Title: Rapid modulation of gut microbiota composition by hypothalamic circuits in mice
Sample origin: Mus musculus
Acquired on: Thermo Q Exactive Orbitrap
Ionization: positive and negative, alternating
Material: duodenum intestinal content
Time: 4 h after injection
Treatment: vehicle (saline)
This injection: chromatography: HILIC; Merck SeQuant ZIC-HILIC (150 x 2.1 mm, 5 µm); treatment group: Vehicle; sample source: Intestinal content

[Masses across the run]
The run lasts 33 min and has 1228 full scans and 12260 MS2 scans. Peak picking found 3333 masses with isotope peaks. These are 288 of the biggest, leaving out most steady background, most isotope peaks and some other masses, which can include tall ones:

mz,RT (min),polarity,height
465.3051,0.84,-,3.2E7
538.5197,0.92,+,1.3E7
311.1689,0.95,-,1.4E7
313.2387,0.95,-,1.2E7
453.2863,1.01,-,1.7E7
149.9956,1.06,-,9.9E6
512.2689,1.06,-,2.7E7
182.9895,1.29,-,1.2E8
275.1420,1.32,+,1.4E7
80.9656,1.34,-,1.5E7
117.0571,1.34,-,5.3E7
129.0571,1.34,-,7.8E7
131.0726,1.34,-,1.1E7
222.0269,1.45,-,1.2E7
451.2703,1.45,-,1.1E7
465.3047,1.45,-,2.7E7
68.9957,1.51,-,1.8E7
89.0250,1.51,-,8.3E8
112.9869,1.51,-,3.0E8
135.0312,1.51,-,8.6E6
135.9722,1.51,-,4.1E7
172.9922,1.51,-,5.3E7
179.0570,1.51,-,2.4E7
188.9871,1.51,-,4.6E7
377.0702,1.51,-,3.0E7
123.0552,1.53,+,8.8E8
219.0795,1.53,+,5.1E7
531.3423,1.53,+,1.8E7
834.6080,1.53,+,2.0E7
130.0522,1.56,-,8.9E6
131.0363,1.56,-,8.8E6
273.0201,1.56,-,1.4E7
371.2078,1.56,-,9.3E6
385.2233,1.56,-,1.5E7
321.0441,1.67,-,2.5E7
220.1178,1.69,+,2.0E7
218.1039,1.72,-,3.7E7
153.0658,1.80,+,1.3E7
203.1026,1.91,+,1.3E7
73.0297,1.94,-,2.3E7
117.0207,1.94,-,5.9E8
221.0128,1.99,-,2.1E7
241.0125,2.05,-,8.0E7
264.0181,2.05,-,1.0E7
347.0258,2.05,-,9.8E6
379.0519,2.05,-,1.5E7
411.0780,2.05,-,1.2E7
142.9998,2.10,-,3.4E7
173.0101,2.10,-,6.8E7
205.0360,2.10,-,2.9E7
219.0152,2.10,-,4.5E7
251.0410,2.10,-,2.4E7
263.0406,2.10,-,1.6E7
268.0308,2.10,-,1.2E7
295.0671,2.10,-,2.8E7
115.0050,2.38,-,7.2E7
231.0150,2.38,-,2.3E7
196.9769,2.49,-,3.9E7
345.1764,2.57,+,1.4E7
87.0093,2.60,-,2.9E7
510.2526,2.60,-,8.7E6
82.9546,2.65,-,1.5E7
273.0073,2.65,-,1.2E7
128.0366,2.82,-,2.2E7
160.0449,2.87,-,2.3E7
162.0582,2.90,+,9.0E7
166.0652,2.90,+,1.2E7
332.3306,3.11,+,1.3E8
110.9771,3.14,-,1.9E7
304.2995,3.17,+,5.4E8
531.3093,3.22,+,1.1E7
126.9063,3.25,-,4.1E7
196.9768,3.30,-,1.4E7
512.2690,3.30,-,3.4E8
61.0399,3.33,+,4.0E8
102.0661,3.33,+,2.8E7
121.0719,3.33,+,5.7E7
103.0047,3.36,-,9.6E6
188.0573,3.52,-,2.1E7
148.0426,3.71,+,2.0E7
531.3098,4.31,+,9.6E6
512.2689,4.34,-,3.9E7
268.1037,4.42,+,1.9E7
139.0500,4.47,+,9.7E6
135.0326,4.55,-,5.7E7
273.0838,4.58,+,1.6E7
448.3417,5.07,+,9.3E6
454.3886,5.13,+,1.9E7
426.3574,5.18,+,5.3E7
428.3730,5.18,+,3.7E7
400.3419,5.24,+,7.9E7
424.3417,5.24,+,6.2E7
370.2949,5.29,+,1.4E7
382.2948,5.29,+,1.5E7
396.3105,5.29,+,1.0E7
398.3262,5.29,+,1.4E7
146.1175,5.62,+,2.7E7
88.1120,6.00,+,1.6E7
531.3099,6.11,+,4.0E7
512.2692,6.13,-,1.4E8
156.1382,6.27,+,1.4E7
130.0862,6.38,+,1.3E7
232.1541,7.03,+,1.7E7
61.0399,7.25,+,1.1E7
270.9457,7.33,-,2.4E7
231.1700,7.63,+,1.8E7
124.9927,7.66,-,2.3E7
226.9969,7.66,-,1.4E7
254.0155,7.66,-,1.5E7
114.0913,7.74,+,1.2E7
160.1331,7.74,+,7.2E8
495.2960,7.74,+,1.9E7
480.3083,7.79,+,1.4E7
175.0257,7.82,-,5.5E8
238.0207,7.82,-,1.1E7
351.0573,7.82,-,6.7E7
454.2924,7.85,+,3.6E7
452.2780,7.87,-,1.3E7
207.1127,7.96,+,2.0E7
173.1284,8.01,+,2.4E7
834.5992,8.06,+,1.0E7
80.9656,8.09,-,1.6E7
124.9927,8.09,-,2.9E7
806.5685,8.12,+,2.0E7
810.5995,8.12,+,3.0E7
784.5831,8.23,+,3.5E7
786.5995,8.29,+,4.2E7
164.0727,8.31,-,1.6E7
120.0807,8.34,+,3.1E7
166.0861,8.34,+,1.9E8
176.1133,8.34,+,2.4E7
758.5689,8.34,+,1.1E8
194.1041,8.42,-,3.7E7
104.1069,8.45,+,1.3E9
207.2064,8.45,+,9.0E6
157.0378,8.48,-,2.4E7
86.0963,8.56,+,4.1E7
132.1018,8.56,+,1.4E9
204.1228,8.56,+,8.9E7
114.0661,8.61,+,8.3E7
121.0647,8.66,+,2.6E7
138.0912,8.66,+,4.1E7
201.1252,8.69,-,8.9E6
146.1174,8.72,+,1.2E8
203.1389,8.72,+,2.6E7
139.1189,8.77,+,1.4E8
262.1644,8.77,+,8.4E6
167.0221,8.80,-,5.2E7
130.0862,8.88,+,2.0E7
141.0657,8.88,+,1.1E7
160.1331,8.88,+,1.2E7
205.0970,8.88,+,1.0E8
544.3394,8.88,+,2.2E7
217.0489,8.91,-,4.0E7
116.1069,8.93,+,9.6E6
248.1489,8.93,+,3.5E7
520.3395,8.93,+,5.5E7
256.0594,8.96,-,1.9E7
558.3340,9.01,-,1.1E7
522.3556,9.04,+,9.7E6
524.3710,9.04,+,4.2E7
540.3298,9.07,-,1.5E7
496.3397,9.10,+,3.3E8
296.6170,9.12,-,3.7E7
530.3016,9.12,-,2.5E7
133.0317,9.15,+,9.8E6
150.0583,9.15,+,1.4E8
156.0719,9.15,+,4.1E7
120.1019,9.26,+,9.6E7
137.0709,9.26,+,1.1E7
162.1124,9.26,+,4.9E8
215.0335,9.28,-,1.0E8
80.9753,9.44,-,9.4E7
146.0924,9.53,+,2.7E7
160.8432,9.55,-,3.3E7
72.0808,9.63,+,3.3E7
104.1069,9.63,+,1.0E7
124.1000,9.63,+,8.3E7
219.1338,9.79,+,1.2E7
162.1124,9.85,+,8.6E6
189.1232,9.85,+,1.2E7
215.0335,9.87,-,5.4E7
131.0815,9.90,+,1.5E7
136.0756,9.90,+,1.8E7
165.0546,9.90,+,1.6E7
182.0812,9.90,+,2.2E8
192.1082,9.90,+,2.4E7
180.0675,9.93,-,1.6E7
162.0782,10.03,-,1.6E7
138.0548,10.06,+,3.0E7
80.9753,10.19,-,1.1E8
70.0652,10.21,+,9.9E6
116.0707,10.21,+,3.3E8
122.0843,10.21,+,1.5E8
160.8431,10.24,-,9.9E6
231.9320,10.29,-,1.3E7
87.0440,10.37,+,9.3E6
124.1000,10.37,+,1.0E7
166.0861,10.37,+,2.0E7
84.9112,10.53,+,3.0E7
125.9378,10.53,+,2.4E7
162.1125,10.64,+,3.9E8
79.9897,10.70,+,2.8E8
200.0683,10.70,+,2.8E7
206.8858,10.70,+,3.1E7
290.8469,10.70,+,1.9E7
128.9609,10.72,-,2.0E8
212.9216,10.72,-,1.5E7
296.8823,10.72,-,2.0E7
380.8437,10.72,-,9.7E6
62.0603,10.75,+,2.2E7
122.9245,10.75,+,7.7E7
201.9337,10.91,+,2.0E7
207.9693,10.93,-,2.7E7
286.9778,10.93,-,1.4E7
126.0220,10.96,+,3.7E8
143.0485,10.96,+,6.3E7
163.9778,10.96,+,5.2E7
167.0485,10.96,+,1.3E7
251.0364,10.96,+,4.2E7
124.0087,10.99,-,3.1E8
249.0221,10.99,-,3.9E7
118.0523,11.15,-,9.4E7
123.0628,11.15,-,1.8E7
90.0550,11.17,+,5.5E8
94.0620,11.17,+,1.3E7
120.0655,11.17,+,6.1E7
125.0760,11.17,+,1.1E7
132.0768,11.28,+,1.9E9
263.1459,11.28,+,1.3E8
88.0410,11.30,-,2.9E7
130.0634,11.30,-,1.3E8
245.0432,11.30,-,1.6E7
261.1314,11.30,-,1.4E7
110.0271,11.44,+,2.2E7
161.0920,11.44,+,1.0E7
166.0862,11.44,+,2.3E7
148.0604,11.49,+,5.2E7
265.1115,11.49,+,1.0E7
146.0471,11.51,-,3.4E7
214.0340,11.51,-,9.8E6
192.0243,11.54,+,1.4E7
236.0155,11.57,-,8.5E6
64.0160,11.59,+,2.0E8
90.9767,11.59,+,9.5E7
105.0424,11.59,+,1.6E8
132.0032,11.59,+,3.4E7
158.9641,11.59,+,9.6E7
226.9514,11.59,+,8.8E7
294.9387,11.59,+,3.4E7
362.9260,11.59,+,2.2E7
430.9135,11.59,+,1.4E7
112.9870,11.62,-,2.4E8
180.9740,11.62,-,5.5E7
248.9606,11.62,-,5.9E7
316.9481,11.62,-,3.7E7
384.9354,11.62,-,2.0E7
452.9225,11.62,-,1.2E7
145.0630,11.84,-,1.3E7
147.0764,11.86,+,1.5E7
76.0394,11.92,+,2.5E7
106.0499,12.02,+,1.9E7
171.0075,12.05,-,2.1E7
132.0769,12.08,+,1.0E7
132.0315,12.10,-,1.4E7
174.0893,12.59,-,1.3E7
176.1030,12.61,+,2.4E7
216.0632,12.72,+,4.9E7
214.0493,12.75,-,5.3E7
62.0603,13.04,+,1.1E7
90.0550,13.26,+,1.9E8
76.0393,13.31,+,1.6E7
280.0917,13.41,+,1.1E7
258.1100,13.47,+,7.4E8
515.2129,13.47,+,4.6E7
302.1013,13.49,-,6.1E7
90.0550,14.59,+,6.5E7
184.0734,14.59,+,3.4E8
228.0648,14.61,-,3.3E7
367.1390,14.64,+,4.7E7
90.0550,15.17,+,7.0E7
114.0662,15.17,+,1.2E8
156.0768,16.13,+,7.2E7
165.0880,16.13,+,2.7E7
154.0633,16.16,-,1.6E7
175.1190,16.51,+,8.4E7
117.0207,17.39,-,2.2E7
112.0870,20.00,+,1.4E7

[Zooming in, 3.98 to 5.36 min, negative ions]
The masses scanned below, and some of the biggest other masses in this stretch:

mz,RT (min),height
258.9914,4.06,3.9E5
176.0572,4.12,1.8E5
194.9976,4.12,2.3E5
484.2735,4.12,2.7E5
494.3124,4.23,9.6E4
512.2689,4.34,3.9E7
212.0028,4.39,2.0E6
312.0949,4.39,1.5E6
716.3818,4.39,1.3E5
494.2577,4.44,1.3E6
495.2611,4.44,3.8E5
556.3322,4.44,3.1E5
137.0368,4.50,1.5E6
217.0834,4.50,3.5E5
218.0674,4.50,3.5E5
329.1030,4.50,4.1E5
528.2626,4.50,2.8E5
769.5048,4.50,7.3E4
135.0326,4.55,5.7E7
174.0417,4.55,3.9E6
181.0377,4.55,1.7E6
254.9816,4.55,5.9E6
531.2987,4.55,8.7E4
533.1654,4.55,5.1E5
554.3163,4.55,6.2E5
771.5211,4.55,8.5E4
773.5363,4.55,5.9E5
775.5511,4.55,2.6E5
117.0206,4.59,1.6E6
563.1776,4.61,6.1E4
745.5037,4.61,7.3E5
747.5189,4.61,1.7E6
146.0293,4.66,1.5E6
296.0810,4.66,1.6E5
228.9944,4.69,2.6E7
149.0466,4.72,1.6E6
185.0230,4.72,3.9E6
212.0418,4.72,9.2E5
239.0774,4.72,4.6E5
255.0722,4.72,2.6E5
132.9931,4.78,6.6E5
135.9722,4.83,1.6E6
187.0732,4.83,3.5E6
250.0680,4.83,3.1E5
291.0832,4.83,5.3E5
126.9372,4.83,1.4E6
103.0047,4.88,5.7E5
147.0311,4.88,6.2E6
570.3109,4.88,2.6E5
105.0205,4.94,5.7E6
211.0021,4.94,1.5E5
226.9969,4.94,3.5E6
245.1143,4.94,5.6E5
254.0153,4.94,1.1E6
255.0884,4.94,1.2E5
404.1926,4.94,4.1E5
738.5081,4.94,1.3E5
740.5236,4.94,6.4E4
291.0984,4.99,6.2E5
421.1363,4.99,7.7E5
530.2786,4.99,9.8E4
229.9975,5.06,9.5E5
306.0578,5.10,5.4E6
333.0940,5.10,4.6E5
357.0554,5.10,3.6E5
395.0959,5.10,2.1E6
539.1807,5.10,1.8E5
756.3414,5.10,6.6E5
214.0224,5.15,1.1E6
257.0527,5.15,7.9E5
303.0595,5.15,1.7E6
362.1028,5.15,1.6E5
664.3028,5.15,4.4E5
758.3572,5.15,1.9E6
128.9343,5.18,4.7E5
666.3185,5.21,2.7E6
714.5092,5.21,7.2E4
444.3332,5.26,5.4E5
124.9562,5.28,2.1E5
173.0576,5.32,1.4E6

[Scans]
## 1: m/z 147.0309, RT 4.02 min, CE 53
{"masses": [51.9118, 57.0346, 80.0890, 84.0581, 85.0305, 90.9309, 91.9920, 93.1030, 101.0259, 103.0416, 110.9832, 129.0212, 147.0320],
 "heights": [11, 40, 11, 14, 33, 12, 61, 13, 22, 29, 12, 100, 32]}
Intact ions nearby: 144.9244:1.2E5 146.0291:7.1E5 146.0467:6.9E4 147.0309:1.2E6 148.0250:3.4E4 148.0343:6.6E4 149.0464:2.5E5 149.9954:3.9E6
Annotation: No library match. No formula scored well. Precursor loses H2O to 129.0212, CO2 to 103.0416, CH2O2 to 101.0259. Small ions: 57.0346 C3H5O-.

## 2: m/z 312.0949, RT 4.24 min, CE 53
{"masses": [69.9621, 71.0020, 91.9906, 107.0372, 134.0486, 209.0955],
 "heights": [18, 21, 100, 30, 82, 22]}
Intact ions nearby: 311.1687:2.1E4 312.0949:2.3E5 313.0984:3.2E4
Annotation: [M+HCOO]- of C10H13N5O4; best candidate, uncertain: Adenosine, Nc1ncnc2c1ncn2C1OC(CO)C(O)C1O.
Peaks:
  107.0372 C4H3N4-
  134.0486 C7H6N2O-•
Ranked candidates for C10H13N5O4 [M+HCOO]-:
  Adenosine, Nc1ncnc2c1ncn2C1OC(CO)C(O)C1O, p=0.66
  other, p=0.34

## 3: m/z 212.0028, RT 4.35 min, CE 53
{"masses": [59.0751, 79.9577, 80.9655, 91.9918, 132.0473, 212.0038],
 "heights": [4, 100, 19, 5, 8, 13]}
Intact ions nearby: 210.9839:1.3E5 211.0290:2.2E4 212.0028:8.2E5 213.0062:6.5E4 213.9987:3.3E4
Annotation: Reads as inorganic or metal-containing ion.

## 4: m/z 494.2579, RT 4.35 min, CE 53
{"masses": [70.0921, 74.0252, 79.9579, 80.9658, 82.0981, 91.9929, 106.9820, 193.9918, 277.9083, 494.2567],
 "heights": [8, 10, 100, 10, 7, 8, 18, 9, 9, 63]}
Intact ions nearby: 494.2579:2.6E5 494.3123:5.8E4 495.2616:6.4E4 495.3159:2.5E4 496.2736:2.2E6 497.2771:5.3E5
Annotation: Ion C26H40NO6S-, likely [M-H]- of C26H41NO6S; structure open. Likely class: Steroids and steroid derivatives.
Peaks:
  74.0252 C2H4NO2-
  80.9658 HO3S-
  494.2567 C26H40NO6S- precursor
Ranked candidates for C26H41NO6S [M-H]-:
  CC(=CCC(=O)NCCS(=O)(=O)O)C1CCC2C3C(O)CC4CC(=O)CCC4(C)C3CCC12C, p=0.06
  CC(CCC(=O)NCCS(=O)(=O)O)C1CCC2C3C=CC4CC(=O)CCC4(C)C3CC(O)C12C (in silico), p=0.04
  other, p=0.90

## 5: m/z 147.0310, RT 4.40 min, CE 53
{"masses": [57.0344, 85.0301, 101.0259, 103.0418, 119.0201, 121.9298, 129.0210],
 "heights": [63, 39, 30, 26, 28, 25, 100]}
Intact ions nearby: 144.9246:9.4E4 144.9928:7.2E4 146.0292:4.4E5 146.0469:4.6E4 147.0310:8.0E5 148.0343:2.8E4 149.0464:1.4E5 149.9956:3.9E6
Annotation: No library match. No formula scored well. Precursor loses H2O to 129.0210, CO2 to 103.0418, CH2O2 to 101.0259. Small ions: 85.0301 C4H5O2-, 57.0344 C3H5O-.

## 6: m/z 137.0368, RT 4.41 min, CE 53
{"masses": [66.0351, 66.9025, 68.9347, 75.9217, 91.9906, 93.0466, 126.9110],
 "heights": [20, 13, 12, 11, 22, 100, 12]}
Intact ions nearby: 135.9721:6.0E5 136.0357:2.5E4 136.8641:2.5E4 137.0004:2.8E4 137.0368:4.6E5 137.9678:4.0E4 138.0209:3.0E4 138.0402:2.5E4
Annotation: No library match. No formula scored well. Precursor loses CO2 to 93.0466. Small ions: 66.0351 C4H4N-.

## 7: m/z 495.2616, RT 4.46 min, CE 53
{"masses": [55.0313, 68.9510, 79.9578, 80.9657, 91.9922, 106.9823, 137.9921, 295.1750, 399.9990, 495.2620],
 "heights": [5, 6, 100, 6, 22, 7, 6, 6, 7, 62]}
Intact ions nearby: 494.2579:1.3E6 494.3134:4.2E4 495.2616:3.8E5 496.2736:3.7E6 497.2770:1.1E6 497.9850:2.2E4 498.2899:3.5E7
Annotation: Ion C26H40NO6S-, likely [M-H]- of C26H41NO6S; structure open. The selected precursor is its M+1 isotope peak.

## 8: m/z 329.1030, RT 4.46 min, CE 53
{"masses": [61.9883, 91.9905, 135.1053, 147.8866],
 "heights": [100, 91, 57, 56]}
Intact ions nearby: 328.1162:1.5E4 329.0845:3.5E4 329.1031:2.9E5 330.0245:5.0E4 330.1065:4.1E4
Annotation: Best ion formula, uncertain: C18H17O6-. A better scan would help confirm this. Much of the strong signal is not assigned to this ion.

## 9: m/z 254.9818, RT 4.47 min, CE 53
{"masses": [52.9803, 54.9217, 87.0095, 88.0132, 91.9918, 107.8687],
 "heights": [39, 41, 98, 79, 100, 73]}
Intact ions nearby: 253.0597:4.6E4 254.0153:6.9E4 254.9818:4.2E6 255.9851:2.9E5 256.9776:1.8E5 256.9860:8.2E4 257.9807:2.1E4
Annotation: The ion is C6H7O9S-. A better scan would help confirm this. Much of the strong signal is not assigned to this ion.

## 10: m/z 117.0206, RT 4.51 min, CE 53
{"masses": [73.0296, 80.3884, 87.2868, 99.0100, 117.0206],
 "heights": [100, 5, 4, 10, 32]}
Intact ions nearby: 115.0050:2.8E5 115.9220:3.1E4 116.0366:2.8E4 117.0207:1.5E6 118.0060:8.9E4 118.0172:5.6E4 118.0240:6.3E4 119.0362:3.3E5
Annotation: Best ion formula, uncertain: C5HN4-. This ion alone may not settle the call.

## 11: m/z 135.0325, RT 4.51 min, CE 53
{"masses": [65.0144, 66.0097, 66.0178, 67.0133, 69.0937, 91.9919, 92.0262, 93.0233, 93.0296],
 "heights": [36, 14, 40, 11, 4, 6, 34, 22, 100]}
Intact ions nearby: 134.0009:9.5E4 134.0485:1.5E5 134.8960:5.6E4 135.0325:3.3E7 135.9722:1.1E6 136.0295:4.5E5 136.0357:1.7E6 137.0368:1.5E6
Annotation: Best ion formula, uncertain: C5H3N4O-. Much of the strong signal is not assigned to this ion.

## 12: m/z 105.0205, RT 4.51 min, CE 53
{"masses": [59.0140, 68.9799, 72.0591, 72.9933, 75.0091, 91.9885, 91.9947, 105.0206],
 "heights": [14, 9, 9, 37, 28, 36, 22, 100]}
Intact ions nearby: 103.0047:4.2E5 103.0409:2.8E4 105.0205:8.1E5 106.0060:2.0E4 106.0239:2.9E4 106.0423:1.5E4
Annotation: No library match. No formula scored well. Precursor loses CH2O to 75.0091, CH4O to 72.9933, CH2O2 to 59.0140. Small ions: 75.0091 C2H3O3-, 72.9933 C2HO3-, 59.0140 C2H3O2-.

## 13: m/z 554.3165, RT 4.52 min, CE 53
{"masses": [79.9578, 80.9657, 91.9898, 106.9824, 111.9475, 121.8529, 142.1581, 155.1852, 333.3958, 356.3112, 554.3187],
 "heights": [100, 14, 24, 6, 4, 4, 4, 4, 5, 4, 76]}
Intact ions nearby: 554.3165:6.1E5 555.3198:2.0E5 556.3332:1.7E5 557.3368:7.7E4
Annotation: Ion C29H48NO7S-, likely [M-H]- of C29H49NO7S; structure open. A better scan would help confirm this.
Peaks:
  80.9657 HO3S-
  554.3187 C29H48NO7S- precursor

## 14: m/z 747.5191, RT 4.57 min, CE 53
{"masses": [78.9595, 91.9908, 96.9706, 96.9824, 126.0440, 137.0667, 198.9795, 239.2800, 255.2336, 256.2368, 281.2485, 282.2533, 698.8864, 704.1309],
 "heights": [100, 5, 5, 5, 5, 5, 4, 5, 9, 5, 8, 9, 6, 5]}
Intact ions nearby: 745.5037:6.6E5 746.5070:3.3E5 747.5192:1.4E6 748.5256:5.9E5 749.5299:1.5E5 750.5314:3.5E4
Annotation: Likely the lipid PA 36:1 (C39H75O8P, [M+HCOO]-). A better scan would help confirm this.
Peaks:
  78.9595 O3P-
  96.9706 H2O4P-
  198.9795 C7H4O5P-
  255.2336 C16H31O2-
  281.2485 C18H33O2-

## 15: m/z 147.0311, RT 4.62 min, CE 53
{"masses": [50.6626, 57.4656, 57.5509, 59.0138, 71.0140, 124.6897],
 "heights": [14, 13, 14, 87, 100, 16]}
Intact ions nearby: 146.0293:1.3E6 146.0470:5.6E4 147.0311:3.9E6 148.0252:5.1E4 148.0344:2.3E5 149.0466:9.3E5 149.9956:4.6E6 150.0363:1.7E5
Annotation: Best ion formula, uncertain: C5H7O5-.
Peaks:
  59.0138 C2H3O2- (C3H4O3 lost)
  71.0140 C3H3O2- (C2H4O3 lost)

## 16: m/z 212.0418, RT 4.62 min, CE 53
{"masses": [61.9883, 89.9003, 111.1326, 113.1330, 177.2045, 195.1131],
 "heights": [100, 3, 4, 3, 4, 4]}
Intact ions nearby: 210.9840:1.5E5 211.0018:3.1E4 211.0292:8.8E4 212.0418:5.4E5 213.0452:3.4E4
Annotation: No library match. Formula candidates: C5H10NO8-, score 0.13; C6H14NO3S2-, score 0.09.

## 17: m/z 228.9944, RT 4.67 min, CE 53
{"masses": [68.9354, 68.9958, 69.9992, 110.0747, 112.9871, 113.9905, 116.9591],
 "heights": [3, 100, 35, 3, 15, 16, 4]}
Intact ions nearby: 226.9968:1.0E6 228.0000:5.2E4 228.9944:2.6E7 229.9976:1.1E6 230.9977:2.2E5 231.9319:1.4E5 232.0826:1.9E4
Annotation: The ion is C4H3F6O4-. A better scan would help confirm this.
Peaks:
  68.9958 CF3-

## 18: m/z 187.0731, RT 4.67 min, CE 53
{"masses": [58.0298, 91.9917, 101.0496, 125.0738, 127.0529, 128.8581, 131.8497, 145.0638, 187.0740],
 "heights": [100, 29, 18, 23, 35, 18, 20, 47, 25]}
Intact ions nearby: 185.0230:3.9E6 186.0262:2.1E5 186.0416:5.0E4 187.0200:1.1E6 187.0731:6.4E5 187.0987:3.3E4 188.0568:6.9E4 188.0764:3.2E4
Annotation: Best ion formula, uncertain: C7H11N2O4-. The spectrum may be mixed.

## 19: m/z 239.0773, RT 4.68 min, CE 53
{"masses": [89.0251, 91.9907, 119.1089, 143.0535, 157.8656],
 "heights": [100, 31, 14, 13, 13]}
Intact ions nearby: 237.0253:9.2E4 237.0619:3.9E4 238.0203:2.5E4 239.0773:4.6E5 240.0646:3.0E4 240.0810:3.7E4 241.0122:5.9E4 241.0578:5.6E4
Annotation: Ion C8H15O8-, likely [M-H]- of C8H16O8; structure open.
Peaks:
  89.0251 C3H5O3-
Ranked candidates for C8H16O8 [M-H]-:
  glycero-galacto-Octulose, OCC(O)C1OC(O)(CO)C(O)C(O)C1O, p=0.13
  gluco-l-glycero-3-octulose, O=C(C(O)CO)C(O)C(O)C(O)C(O)CO, p=0.04
  other, p=0.83

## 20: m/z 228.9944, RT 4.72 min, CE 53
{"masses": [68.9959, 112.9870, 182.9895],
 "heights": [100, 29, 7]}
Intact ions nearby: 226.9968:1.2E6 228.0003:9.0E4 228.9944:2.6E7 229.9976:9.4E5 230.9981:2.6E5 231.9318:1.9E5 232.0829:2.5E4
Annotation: Best ion formula, uncertain: C4H3F6O4-.
Peaks:
  68.9959 CF3-
  182.9895 C3HF6O2- (CH2O2 lost)

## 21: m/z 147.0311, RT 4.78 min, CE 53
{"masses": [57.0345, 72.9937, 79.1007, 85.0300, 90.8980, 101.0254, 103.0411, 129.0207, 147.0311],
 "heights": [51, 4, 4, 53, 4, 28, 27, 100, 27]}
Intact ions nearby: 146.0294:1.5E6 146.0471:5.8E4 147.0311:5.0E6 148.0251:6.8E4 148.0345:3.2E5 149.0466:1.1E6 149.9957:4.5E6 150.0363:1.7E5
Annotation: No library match. No formula scored well. Precursor loses H2O to 129.0207, CO2 to 103.0411, CH2O2 to 101.0254. Small ions: 85.0300 C4H5O2-, 57.0345 C3H5O-.

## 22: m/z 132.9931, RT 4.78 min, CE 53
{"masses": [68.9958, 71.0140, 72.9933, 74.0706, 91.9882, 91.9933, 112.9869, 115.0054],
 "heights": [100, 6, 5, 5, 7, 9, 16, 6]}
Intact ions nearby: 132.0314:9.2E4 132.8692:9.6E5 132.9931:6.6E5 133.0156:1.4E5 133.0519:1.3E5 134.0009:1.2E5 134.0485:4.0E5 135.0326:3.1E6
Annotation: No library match. No formula scored well. Small ions: 71.0140 C3H3O2-. The spectrum may be mixed.

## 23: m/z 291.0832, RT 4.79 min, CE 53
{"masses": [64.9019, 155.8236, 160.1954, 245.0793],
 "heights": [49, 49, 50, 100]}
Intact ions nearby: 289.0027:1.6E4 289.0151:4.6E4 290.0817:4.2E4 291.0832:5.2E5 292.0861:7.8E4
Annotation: Best ion formula, uncertain: C10H15N2O8-. Much of the strong signal is not assigned to this ion.

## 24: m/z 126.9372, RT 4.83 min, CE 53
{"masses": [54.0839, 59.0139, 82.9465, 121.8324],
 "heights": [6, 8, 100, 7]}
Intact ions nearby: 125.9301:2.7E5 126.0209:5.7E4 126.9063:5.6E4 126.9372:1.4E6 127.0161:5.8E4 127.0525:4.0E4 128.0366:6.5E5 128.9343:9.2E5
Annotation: Reads as inorganic or metal-containing ion.

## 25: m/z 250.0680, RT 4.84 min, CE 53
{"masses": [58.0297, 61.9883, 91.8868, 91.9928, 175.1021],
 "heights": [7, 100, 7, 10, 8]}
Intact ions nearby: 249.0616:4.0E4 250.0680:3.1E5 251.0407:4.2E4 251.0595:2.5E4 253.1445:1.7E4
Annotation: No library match. Formula candidates: C7H12N3O7-, score 0.59. Small ions: 58.0297 C2H4NO-.

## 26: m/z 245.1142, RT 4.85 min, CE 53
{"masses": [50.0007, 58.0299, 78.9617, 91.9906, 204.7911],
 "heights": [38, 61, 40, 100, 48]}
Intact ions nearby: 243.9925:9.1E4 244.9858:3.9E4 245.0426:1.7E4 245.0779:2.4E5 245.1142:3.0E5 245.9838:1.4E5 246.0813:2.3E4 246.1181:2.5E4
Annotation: Best ion formula, uncertain: C10H17N2O5-. A better scan would help confirm this.
Peaks:
  58.0299 C2H4NO-

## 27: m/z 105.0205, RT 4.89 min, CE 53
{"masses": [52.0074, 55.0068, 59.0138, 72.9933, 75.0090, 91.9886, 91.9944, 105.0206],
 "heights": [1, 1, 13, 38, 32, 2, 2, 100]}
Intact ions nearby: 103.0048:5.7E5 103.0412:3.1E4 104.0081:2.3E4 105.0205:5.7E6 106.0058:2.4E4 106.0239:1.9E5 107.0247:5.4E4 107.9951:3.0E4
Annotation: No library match. No formula scored well. Precursor loses CH2O to 75.0090, CH4O to 72.9933. Small ions: 75.0090 C2H3O3-, 72.9933 C2HO3-, 59.0138 C2H3O2-.

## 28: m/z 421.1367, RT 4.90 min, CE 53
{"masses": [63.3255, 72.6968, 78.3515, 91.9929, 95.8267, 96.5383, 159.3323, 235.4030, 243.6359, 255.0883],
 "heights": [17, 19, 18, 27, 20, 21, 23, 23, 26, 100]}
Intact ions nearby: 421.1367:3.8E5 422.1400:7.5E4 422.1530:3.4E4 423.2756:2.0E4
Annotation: The ion is C18H21N4O8-. A better scan would help confirm this. Much of the strong signal is not assigned to this ion.

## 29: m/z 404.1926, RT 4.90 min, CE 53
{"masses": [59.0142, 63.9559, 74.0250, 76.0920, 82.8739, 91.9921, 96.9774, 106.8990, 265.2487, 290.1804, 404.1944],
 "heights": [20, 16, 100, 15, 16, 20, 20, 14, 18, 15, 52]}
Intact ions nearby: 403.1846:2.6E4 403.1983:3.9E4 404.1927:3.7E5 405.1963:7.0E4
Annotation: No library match. Formula candidates: C18H30NO9-, score 0.56. Under C18H30NO9-: assigned product ions: 74.0250 C2H4NO2-, 59.0142 C2H3O2-.

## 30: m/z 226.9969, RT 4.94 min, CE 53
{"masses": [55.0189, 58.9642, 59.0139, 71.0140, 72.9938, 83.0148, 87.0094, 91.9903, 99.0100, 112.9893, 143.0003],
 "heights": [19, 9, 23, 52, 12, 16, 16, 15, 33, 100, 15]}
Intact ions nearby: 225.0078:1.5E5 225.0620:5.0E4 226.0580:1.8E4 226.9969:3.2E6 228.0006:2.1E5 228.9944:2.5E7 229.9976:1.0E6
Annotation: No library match. No formula scored well. Small ions: 71.0140 C3H3O2-, 59.0139 C2H3O2-, 55.0189 C3H3O-.

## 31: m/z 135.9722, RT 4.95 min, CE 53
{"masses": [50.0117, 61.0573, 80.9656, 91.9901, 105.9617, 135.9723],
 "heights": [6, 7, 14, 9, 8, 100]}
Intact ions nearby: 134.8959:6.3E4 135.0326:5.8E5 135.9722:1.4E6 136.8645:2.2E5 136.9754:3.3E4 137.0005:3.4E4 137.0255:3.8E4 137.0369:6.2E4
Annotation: Reads as inorganic or metal-containing ion. A better scan would help confirm this.

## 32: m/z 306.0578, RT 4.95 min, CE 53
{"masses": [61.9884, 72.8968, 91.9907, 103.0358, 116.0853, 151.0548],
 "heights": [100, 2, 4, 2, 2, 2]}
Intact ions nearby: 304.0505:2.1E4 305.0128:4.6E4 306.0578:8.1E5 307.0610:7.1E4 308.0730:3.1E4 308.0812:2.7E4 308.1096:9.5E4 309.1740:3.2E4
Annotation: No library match. Formula candidates: C9H12N3O9-, score 0.89; C15H10F2NO4-, score 0.09.

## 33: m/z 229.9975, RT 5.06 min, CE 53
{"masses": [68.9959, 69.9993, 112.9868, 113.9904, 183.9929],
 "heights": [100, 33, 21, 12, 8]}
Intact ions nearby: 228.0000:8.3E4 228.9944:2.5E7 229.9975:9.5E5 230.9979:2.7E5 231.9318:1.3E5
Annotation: Best ion formula, uncertain: C4H3F6O4-. The selected precursor is its M+1 isotope peak.

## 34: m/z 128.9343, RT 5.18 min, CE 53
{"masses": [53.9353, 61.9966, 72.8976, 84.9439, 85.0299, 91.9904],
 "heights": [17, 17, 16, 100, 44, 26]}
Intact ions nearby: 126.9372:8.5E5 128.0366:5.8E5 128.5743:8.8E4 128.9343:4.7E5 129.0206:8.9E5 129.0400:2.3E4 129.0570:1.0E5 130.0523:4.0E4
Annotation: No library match. No formula scored well. Precursor loses CO2 to 84.9439. The spectrum may be mixed.

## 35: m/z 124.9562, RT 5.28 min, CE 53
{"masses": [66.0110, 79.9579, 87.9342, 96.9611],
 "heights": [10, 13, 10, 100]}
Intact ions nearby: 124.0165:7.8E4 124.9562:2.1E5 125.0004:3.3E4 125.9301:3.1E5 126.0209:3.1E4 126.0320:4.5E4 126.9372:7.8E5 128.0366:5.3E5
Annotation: Reads as inorganic or metal-containing ion.

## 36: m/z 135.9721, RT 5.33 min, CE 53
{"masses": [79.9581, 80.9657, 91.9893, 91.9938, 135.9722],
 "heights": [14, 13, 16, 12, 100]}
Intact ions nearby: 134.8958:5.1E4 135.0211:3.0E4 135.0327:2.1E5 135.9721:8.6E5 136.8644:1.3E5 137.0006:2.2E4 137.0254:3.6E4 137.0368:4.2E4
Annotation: Reads as inorganic or metal-containing ion.

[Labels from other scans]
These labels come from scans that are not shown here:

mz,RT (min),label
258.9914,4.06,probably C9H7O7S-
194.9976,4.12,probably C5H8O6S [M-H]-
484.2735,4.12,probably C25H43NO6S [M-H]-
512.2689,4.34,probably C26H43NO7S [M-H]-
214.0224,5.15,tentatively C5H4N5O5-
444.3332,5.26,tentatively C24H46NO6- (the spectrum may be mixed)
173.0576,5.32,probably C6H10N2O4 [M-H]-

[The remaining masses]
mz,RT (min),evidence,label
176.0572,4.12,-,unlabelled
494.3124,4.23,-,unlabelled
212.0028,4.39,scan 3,probably an inorganic or metal-containing ion
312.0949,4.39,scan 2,"tentatively Adenosine, C10H13N5O4 [M+HCOO]-"
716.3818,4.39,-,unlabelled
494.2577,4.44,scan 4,probably C26H41NO6S [M-H]-
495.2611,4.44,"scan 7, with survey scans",probably an isotope peak of 494.2577
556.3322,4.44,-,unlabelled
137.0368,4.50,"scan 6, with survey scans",probably an isotope peak of 135.0326
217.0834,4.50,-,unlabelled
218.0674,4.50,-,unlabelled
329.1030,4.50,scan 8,tentatively C18H17O6- (the spectrum may be mixed)
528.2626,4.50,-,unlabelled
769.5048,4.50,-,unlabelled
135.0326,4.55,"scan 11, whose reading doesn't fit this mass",unlabelled
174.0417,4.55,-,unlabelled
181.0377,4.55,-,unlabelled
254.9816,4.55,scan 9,probably C6H7O9S- (the spectrum may be mixed)
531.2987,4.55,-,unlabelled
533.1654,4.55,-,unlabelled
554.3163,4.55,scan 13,probably C29H49NO7S [M-H]-
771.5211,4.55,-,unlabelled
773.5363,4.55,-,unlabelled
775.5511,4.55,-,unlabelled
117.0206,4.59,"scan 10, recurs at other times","tentatively C5HN4- (perhaps background, or a peak's tail)"
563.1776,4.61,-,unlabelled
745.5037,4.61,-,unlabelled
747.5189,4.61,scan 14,"likely PA 36:1, C39H75O8P [M+HCOO]-"
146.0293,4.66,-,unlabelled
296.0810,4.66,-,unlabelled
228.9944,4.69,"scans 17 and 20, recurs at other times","probably C4H3F6O4- (perhaps background, or a peak's tail)"
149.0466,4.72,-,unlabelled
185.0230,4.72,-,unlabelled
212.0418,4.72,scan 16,unlabelled
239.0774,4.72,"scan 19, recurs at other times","probably C8H16O8 [M-H]- (perhaps background, or a peak's tail)"
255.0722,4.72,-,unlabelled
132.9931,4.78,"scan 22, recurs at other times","unlabelled (perhaps background, or a peak's tail)"
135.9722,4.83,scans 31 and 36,probably an inorganic or metal-containing ion
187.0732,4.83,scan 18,tentatively C7H11N2O4- (the spectrum may be mixed)
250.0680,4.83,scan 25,unlabelled
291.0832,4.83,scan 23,tentatively C10H15N2O8- (the spectrum may be mixed)
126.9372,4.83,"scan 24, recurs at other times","probably an inorganic or metal-containing ion (perhaps background, or a peak's tail)"
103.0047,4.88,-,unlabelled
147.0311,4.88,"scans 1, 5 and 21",unlabelled
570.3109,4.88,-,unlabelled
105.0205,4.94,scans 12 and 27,unlabelled
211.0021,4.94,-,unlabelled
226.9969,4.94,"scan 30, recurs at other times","unlabelled (perhaps background, or a peak's tail)"
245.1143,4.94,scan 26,tentatively C10H17N2O5-
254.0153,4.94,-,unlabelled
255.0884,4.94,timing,probably an in-source fragment of the molecule that gives 421.1363 (C18H21N4O8-)
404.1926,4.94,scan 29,unlabelled
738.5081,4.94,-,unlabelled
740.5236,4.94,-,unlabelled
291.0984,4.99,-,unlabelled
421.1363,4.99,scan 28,probably C18H21N4O8- (the spectrum may be mixed)
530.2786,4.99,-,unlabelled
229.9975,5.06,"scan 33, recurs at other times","perhaps an isotope peak of C4H3F6O4- (perhaps background, or a peak's tail)"
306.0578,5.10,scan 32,unlabelled
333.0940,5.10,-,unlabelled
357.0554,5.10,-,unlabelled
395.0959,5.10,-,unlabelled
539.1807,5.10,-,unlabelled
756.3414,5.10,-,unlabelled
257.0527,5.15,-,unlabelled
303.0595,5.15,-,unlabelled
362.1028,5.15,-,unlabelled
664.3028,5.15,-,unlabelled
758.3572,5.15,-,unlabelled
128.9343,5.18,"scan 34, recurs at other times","unlabelled (perhaps background, or a peak's tail)"
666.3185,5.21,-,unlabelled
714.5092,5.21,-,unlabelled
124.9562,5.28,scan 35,probably an inorganic or metal-containing ion